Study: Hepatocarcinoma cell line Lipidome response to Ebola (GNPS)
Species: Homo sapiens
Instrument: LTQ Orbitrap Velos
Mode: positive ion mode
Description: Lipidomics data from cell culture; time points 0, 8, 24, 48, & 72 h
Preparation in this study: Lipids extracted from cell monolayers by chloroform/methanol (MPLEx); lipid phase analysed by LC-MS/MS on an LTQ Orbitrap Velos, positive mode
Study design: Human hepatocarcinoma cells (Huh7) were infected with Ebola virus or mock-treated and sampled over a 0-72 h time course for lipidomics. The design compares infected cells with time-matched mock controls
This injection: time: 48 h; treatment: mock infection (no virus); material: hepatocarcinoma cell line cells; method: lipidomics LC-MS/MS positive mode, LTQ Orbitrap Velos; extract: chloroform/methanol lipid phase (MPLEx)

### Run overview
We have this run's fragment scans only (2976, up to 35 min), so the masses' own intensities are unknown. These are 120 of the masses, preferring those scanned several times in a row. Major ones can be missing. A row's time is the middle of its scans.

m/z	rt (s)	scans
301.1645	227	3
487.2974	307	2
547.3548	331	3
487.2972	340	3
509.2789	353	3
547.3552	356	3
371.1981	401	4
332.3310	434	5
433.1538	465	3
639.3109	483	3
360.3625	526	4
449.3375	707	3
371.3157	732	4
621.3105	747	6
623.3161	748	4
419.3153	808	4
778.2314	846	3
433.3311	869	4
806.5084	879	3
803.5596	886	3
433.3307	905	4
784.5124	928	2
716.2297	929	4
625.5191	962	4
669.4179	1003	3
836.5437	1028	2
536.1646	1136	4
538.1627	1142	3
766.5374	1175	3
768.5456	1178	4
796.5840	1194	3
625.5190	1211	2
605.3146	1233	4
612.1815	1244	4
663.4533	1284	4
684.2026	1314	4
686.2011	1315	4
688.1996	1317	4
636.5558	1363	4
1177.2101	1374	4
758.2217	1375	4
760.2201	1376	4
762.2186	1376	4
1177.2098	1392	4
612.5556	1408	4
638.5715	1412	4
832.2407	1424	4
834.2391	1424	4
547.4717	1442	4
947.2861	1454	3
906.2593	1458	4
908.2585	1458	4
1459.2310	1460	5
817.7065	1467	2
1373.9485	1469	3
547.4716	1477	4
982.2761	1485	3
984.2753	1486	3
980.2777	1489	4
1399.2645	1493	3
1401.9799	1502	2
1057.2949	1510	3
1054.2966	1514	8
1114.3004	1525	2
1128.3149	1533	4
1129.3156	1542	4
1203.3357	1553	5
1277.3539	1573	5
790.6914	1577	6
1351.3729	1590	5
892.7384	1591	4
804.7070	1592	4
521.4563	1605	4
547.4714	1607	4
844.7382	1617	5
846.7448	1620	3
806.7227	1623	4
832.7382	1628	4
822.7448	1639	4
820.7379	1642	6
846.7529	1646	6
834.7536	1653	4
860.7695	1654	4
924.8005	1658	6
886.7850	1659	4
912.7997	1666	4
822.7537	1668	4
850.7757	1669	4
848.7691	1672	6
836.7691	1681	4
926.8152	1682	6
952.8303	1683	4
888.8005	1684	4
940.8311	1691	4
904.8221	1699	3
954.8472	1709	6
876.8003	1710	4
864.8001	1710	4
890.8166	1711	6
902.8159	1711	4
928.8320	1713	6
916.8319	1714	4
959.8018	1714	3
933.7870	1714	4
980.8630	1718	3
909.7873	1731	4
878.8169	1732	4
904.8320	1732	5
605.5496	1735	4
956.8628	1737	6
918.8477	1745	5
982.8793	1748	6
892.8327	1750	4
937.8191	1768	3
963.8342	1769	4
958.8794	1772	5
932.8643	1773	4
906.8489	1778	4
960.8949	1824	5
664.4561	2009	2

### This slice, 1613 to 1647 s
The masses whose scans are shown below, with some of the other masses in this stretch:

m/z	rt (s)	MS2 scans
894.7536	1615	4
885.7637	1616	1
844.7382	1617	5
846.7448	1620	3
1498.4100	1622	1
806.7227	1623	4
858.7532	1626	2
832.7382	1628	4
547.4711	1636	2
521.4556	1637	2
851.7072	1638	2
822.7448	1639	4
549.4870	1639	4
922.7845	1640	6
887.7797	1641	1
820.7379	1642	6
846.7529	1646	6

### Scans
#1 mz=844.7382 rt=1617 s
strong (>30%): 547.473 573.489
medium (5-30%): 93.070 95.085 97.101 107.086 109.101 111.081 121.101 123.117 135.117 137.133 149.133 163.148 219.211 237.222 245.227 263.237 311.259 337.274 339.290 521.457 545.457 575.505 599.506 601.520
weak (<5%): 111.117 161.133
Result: [M+NH4]+ of TG 50:4, C53H94O6 (rule-based lipid annotation). Sum composition; the individual chains are not resolved.
Annotated peaks: 93.070 = C7H9+ | 95.085 = C7H11+ | 97.101 = C7H13+ | 107.086 = C8H11+ | 109.101 = C8H13+ | 111.081 = C7H11O+ | 111.117 = C8H15+ | 121.101 = C9H13+ | 123.117 = C9H15+ | 135.117 = C10H15+ | 137.133 = C10H17+ | 149.133 = C11H17+ | 161.133 = C12H17+ | 163.148 = C12H19+ | 219.211 = C16H27+ | 237.222 = C16H29O+ | 245.227 = C18H29+ | 263.237 = C18H31O+ | 311.259 = C19H35O3+ | 337.274 = C21H37O3+ | 339.290 = C21H39O3+ | 521.457 = C33H61O4+ | 545.457 = C35H61O4+ | 547.473 = C35H63O4+ | 573.489 = C37H65O4+ | 575.505 = C37H67O4+ | 599.506 = C39H67O4+ | 601.520 = C39H69O4+

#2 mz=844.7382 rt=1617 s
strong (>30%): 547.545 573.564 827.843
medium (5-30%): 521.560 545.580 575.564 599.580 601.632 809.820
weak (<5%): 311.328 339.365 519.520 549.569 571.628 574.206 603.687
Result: Best ion formula, uncertain: C53H98NO6+.

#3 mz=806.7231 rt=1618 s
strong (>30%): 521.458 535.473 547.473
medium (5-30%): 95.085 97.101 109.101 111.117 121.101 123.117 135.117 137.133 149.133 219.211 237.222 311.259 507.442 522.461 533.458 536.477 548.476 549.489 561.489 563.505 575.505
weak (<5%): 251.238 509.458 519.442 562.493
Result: triacylglycerol; TG 47:2; C50H92O6; [M+NH4]+.
Annotated peaks: 95.085 = C7H11+ | 97.101 = C7H13+ | 109.101 = C8H13+ | 111.117 = C8H15+ | 121.101 = C9H13+ | 123.117 = C9H15+ | 135.117 = C10H15+ | 137.133 = C10H17+ | 149.133 = C11H17+ | 219.211 = C16H27+ | 237.222 = C16H29O+ | 311.259 = C19H35O3+ | 507.442 = C32H59O4+ | 509.458 = C32H61O4+ | 519.442 = C33H59O4+ | 521.458 = C33H61O4+ | 533.458 = C34H61O4+ | 535.473 = C34H63O4+ | 547.473 = C35H63O4+ | 549.489 = C35H65O4+ | 561.489 = C36H65O4+ | 563.505 = C36H67O4+ | 575.505 = C37H67O4+

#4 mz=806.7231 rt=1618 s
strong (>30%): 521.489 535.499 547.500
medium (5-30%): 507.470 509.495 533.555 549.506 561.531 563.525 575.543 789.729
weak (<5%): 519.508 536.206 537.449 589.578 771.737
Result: Ion formula C50H96NO6+; adduct and structure open. A better scan would help confirm this.

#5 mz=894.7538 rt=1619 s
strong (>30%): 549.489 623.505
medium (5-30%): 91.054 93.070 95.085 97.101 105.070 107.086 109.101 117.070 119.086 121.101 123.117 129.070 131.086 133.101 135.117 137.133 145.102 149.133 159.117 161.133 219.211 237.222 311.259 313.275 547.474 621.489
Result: [M+NH4]+ of TG 54:7, C57H96O6 (rule-based lipid annotation).
Annotated peaks: 91.054 = C7H7+ | 93.070 = C7H9+ | 95.085 = C7H11+ | 97.101 = C7H13+ | 105.070 = C8H9+ | 107.086 = C8H11+ | 109.101 = C8H13+ | 117.070 = C9H9+ | 119.086 = C9H11+ | 121.101 = C9H13+ | 123.117 = C9H15+ | 129.070 = C10H9+ | 131.086 = C10H11+ | 133.101 = C10H13+ | 135.117 = C10H15+ | 137.133 = C10H17+ | 145.102 = C11H13+ | 149.133 = C11H17+ | 159.117 = C12H15+ | 161.133 = C12H17+ | 219.211 = C16H27+ | 237.222 = C16H29O+ | 311.259 = C19H35O3+ | 313.275 = C19H37O3+ | 547.474 = C35H63O4+ | 549.489 = C35H65O4+ | 621.489 = C41H65O4+ | 623.505 = C41H67O4+

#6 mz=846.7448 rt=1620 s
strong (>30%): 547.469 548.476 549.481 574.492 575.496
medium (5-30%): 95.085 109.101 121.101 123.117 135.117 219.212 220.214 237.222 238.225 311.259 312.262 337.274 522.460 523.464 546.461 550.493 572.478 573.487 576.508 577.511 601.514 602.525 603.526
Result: Best ion formula, uncertain: C53H98NO6+. What was isolated is the M+2 isotope of that ion.

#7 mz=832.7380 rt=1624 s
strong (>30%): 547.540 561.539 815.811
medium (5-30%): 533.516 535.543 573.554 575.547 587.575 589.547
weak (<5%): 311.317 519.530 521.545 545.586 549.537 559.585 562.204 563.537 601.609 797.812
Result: Best ion formula, uncertain: C52H98NO6+. A better scan would help confirm this. Some main peaks are unassigned, so the spectrum may be mixed.

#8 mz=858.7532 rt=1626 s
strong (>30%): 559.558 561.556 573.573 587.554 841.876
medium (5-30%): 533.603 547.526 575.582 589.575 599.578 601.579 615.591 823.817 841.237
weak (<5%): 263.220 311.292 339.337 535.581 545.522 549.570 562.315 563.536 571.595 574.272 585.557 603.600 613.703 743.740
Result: Best ion formula, uncertain: C54H100NO6+.

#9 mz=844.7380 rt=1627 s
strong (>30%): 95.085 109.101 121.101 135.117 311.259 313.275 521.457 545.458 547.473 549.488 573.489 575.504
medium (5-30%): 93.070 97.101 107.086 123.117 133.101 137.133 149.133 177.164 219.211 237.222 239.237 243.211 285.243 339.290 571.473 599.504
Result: [M+NH4]+ of TG 50:4, C53H94O6 (rule-based lipid annotation).
Annotated peaks: 93.070 = C7H9+ | 95.085 = C7H11+ | 97.101 = C7H13+ | 107.086 = C8H11+ | 109.101 = C8H13+ | 121.101 = C9H13+ | 123.117 = C9H15+ | 133.101 = C10H13+ | 135.117 = C10H15+ | 137.133 = C10H17+ | 149.133 = C11H17+ | 177.164 = C13H21+ | 219.211 = C16H27+ | 237.222 = C16H29O+ | 239.237 = C16H31O+ | 243.211 = C18H27+ | 285.243 = C17H33O3+ | 311.259 = C19H35O3+ | 313.275 = C19H37O3+ | 339.290 = C21H39O3+ | 521.457 = C33H61O4+ | 545.458 = C35H61O4+ | 547.473 = C35H63O4+ | 549.488 = C35H65O4+ | 571.473 = C37H63O4+ | 573.489 = C37H65O4+ | 575.504 = C37H67O4+ | 599.504 = C39H67O4+

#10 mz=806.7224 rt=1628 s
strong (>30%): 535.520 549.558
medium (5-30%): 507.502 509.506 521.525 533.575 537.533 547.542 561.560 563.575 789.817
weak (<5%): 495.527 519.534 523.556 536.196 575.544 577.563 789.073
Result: Ion formula C50H96NO6+; adduct and structure open. A better scan would help confirm this.

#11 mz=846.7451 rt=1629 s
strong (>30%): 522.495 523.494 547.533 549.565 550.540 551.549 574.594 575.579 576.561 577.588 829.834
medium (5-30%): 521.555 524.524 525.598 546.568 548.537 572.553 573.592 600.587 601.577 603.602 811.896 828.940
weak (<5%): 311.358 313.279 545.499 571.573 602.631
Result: Best ion formula, uncertain: C53H98NO6+. What was isolated is the M+2 isotope of that ion.

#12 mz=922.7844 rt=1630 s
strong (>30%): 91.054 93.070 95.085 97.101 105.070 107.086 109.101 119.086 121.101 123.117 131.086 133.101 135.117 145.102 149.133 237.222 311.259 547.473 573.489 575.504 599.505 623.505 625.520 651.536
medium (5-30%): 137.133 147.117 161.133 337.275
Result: Level 3: TG 56:7 | C59H100O6 | [M+NH4]+. Sum composition; the individual chains are not resolved.
Annotated peaks: 91.054 = C7H7+ | 93.070 = C7H9+ | 95.085 = C7H11+ | 97.101 = C7H13+ | 105.070 = C8H9+ | 107.086 = C8H11+ | 109.101 = C8H13+ | 119.086 = C9H11+ | 121.101 = C9H13+ | 123.117 = C9H15+ | 131.086 = C10H11+ | 133.101 = C10H13+ | 135.117 = C10H15+ | 137.133 = C10H17+ | 145.102 = C11H13+ | 147.117 = C11H15+ | 149.133 = C11H17+ | 161.133 = C12H17+ | 237.222 = C16H29O+ | 311.259 = C19H35O3+ | 337.275 = C21H37O3+ | 547.473 = C35H63O4+ | 573.489 = C37H65O4+ | 575.504 = C37H67O4+ | 599.505 = C39H67O4+ | 623.505 = C41H67O4+ | 625.520 = C41H69O4+ | 651.536 = C43H71O4+

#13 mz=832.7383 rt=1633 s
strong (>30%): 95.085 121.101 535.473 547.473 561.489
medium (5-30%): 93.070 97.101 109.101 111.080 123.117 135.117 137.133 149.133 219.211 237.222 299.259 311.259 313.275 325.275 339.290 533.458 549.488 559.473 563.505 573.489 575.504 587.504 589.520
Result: Level 3: TG 49:3 | C52H94O6 | [M+NH4]+.
Annotated peaks: 93.070 = C7H9+ | 95.085 = C7H11+ | 97.101 = C7H13+ | 109.101 = C8H13+ | 111.080 = C7H11O+ | 121.101 = C9H13+ | 123.117 = C9H15+ | 135.117 = C10H15+ | 137.133 = C10H17+ | 149.133 = C11H17+ | 219.211 = C16H27+ | 237.222 = C16H29O+ | 299.259 = C18H35O3+ | 311.259 = C19H35O3+ | 313.275 = C19H37O3+ | 325.275 = C20H37O3+ | 339.290 = C21H39O3+ | 533.458 = C34H61O4+ | 535.473 = C34H63O4+ | 547.473 = C35H63O4+ | 549.488 = C35H65O4+ | 559.473 = C36H63O4+ | 561.489 = C36H65O4+ | 563.505 = C36H67O4+ | 573.489 = C37H65O4+ | 575.504 = C37H67O4+ | 587.504 = C38H67O4+ | 589.520 = C38H69O4+

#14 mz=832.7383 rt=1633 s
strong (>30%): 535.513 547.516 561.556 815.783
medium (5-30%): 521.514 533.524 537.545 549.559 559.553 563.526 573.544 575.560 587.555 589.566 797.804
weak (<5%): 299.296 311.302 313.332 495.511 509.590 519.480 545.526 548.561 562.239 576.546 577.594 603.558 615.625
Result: Best ion formula, uncertain: C52H98NO6+.

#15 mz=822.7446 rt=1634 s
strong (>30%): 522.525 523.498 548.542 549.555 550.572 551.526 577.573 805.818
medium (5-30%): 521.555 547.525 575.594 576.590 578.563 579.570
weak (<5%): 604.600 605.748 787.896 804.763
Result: Best ion formula, uncertain: C51H98NO6+. What was isolated is the M+2 isotope of that ion.

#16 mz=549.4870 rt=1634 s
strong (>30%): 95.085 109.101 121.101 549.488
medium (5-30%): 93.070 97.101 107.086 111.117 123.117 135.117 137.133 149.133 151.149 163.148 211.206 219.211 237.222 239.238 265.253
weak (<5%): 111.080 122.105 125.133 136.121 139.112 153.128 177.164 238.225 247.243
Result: Ion formula C35H65O4+; adduct and structure open. Estimated probability 0.99.
Annotated peaks: 93.070 = C7H9+ | 95.085 = C7H11+ | 97.101 = C7H13+ | 107.086 = C8H11+ | 109.101 = C8H13+ | 111.080 = C7H11O+ | 111.117 = C8H15+ | 121.101 = C9H13+ | 123.117 = C9H15+ | 125.133 = C9H17+ | 135.117 = C10H15+ | 137.133 = C10H17+ | 139.112 = C9H15O+ | 149.133 = C11H17+ | 151.149 = C11H19+ | 153.128 = C10H17O+ | 163.148 = C12H19+ | 177.164 = C13H21+ | 211.206 = C14H27O+ | 219.211 = C16H27+ | 237.222 = C16H29O+ | 239.238 = C16H31O+ | 247.243 = C18H31+ | 265.253 = C18H33O+ | 549.488 = precursor

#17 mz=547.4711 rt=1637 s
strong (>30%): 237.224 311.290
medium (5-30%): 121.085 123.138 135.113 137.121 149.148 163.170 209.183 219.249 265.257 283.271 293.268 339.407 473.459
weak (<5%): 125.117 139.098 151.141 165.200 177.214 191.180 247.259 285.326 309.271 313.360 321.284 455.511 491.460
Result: Best ion formula, uncertain: C35H63O4+. Some main peaks are unassigned, so the spectrum may be mixed.

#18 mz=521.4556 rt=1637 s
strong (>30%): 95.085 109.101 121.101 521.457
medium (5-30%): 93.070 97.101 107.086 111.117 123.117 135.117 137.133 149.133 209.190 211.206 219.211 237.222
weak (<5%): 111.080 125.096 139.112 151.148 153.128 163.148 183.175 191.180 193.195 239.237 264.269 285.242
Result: Likely formula C33H62O5 ([M+H-H2O]+, ion C33H61O4+). Estimated probability 0.95. Likely class: Glycerolipids.
Annotated peaks: 93.070 = C7H9+ | 95.085 = C7H11+ | 97.101 = C7H13+ | 107.086 = C8H11+ | 109.101 = C8H13+ | 111.080 = C7H11O+ | 111.117 = C8H15+ | 121.101 = C9H13+ | 123.117 = C9H15+ | 135.117 = C10H15+ | 137.133 = C10H17+ | 139.112 = C9H15O+ | 149.133 = C11H17+ | 151.148 = C11H19+ | 153.128 = C10H17O+ | 163.148 = C12H19+ | 183.175 = C12H23O+ | 191.180 = C14H23+ | 209.190 = C14H25O+ | 211.206 = C14H27O+ | 219.211 = C16H27+ | 237.222 = C16H29O+ | 239.237 = C16H31O+ | 285.242 = C17H33O3+ | 521.457 = precursor

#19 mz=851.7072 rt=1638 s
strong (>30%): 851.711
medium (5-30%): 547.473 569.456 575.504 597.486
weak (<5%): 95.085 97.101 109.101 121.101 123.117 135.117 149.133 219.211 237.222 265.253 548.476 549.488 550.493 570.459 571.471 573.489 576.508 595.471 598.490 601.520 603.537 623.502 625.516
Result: Likely formula C53H96O6 ([M+Na]+, ion C53H96NaO6+). Estimated probability 0.95.
Annotated peaks: 95.085 = C7H11+ | 109.101 = C8H13+ | 121.101 = C9H13+ | 123.117 = C9H15+ | 135.117 = C10H15+ | 149.133 = C11H17+ | 219.211 = C16H27+ | 237.222 = C16H29O+ | 265.253 = C18H33O+ | 547.473 = C35H63O4+ | 573.489 = C37H65O4+ | 575.504 = C37H67O4+ | 595.471 = C37H64NaO4+ | 597.486 = C37H66NaO4+ | 603.537 = C39H71O4+ | 623.502 = C39H68NaO4+ | 625.516 = C39H70NaO4+ | 851.711 = precursor

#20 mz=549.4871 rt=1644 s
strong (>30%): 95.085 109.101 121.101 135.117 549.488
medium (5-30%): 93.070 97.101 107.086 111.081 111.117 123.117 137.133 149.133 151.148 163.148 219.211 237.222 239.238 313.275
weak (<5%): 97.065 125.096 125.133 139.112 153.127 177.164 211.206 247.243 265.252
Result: Ion formula C35H65O4+; adduct and structure open. Estimated probability 0.99. Likely class: Glycerolipids.
Annotated peaks: 93.070 = C7H9+ | 95.085 = C7H11+ | 97.065 = C6H9O+ | 97.101 = C7H13+ | 107.086 = C8H11+ | 109.101 = C8H13+ | 111.081 = C7H11O+ | 111.117 = C8H15+ | 121.101 = C9H13+ | 123.117 = C9H15+ | 125.096 = C8H13O+ | 125.133 = C9H17+ | 135.117 = C10H15+ | 137.133 = C10H17+ | 139.112 = C9H15O+ | 149.133 = C11H17+ | 151.148 = C11H19+ | 153.127 = C10H17O+ | 163.148 = C12H19+ | 177.164 = C13H21+ | 211.206 = C14H27O+ | 219.211 = C16H27+ | 237.222 = C16H29O+ | 239.238 = C16H31O+ | 247.243 = C18H31+ | 265.252 = C18H33O+ | 313.275 = C19H37O3+ | 549.488 = precursor

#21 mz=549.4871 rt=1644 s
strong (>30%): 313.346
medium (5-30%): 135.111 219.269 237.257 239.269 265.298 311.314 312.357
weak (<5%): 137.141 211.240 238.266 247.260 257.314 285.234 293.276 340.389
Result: Likely formula C35H66O5 ([M+H-H2O]+, ion C35H65O4+). A better scan would help confirm this. Estimated probability 0.85.
Annotated peaks: 313.346 = C21H45O+

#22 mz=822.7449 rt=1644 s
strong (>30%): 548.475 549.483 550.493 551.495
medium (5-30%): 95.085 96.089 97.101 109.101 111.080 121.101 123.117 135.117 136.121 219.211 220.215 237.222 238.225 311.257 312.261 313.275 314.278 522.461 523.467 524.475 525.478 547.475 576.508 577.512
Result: Best ion formula, uncertain: C51H98NO6+. What was isolated is the M+2 isotope of that ion.

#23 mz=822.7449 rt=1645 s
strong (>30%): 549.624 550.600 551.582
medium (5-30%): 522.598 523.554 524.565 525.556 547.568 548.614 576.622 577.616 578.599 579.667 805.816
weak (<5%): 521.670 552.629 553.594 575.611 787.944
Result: Best ion formula, uncertain: C51H98NO6+. What was isolated is the M+2 isotope of that ion.

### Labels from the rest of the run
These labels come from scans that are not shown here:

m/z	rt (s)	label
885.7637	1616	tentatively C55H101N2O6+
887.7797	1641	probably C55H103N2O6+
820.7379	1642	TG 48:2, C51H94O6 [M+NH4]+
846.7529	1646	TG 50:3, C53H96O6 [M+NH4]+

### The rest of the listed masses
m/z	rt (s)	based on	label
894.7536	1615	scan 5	TG 54:7, C57H96O6 [M+NH4]+
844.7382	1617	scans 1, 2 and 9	TG 50:4, C53H94O6 [M+NH4]+
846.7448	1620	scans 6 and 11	perhaps an isotope peak of C53H98NO6+
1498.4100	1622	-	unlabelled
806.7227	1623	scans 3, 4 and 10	TG 47:2, C50H92O6 [M+NH4]+
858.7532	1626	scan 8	tentatively C54H100NO6+
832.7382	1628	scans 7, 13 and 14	TG 49:3, C52H94O6 [M+NH4]+
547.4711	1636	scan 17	tentatively C35H63O4+ (the spectrum may be mixed)
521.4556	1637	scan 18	probably C33H62O5 [M+H-H2O]+
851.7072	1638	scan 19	probably C53H96O6 [M+Na]+
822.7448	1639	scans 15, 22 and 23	perhaps an isotope peak of C51H98NO6+
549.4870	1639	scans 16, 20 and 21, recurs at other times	probably C35H66O5 [M+H-H2O]+ (perhaps background, or a peak's tail)
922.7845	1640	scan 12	TG 56:7, C59H100O6 [M+NH4]+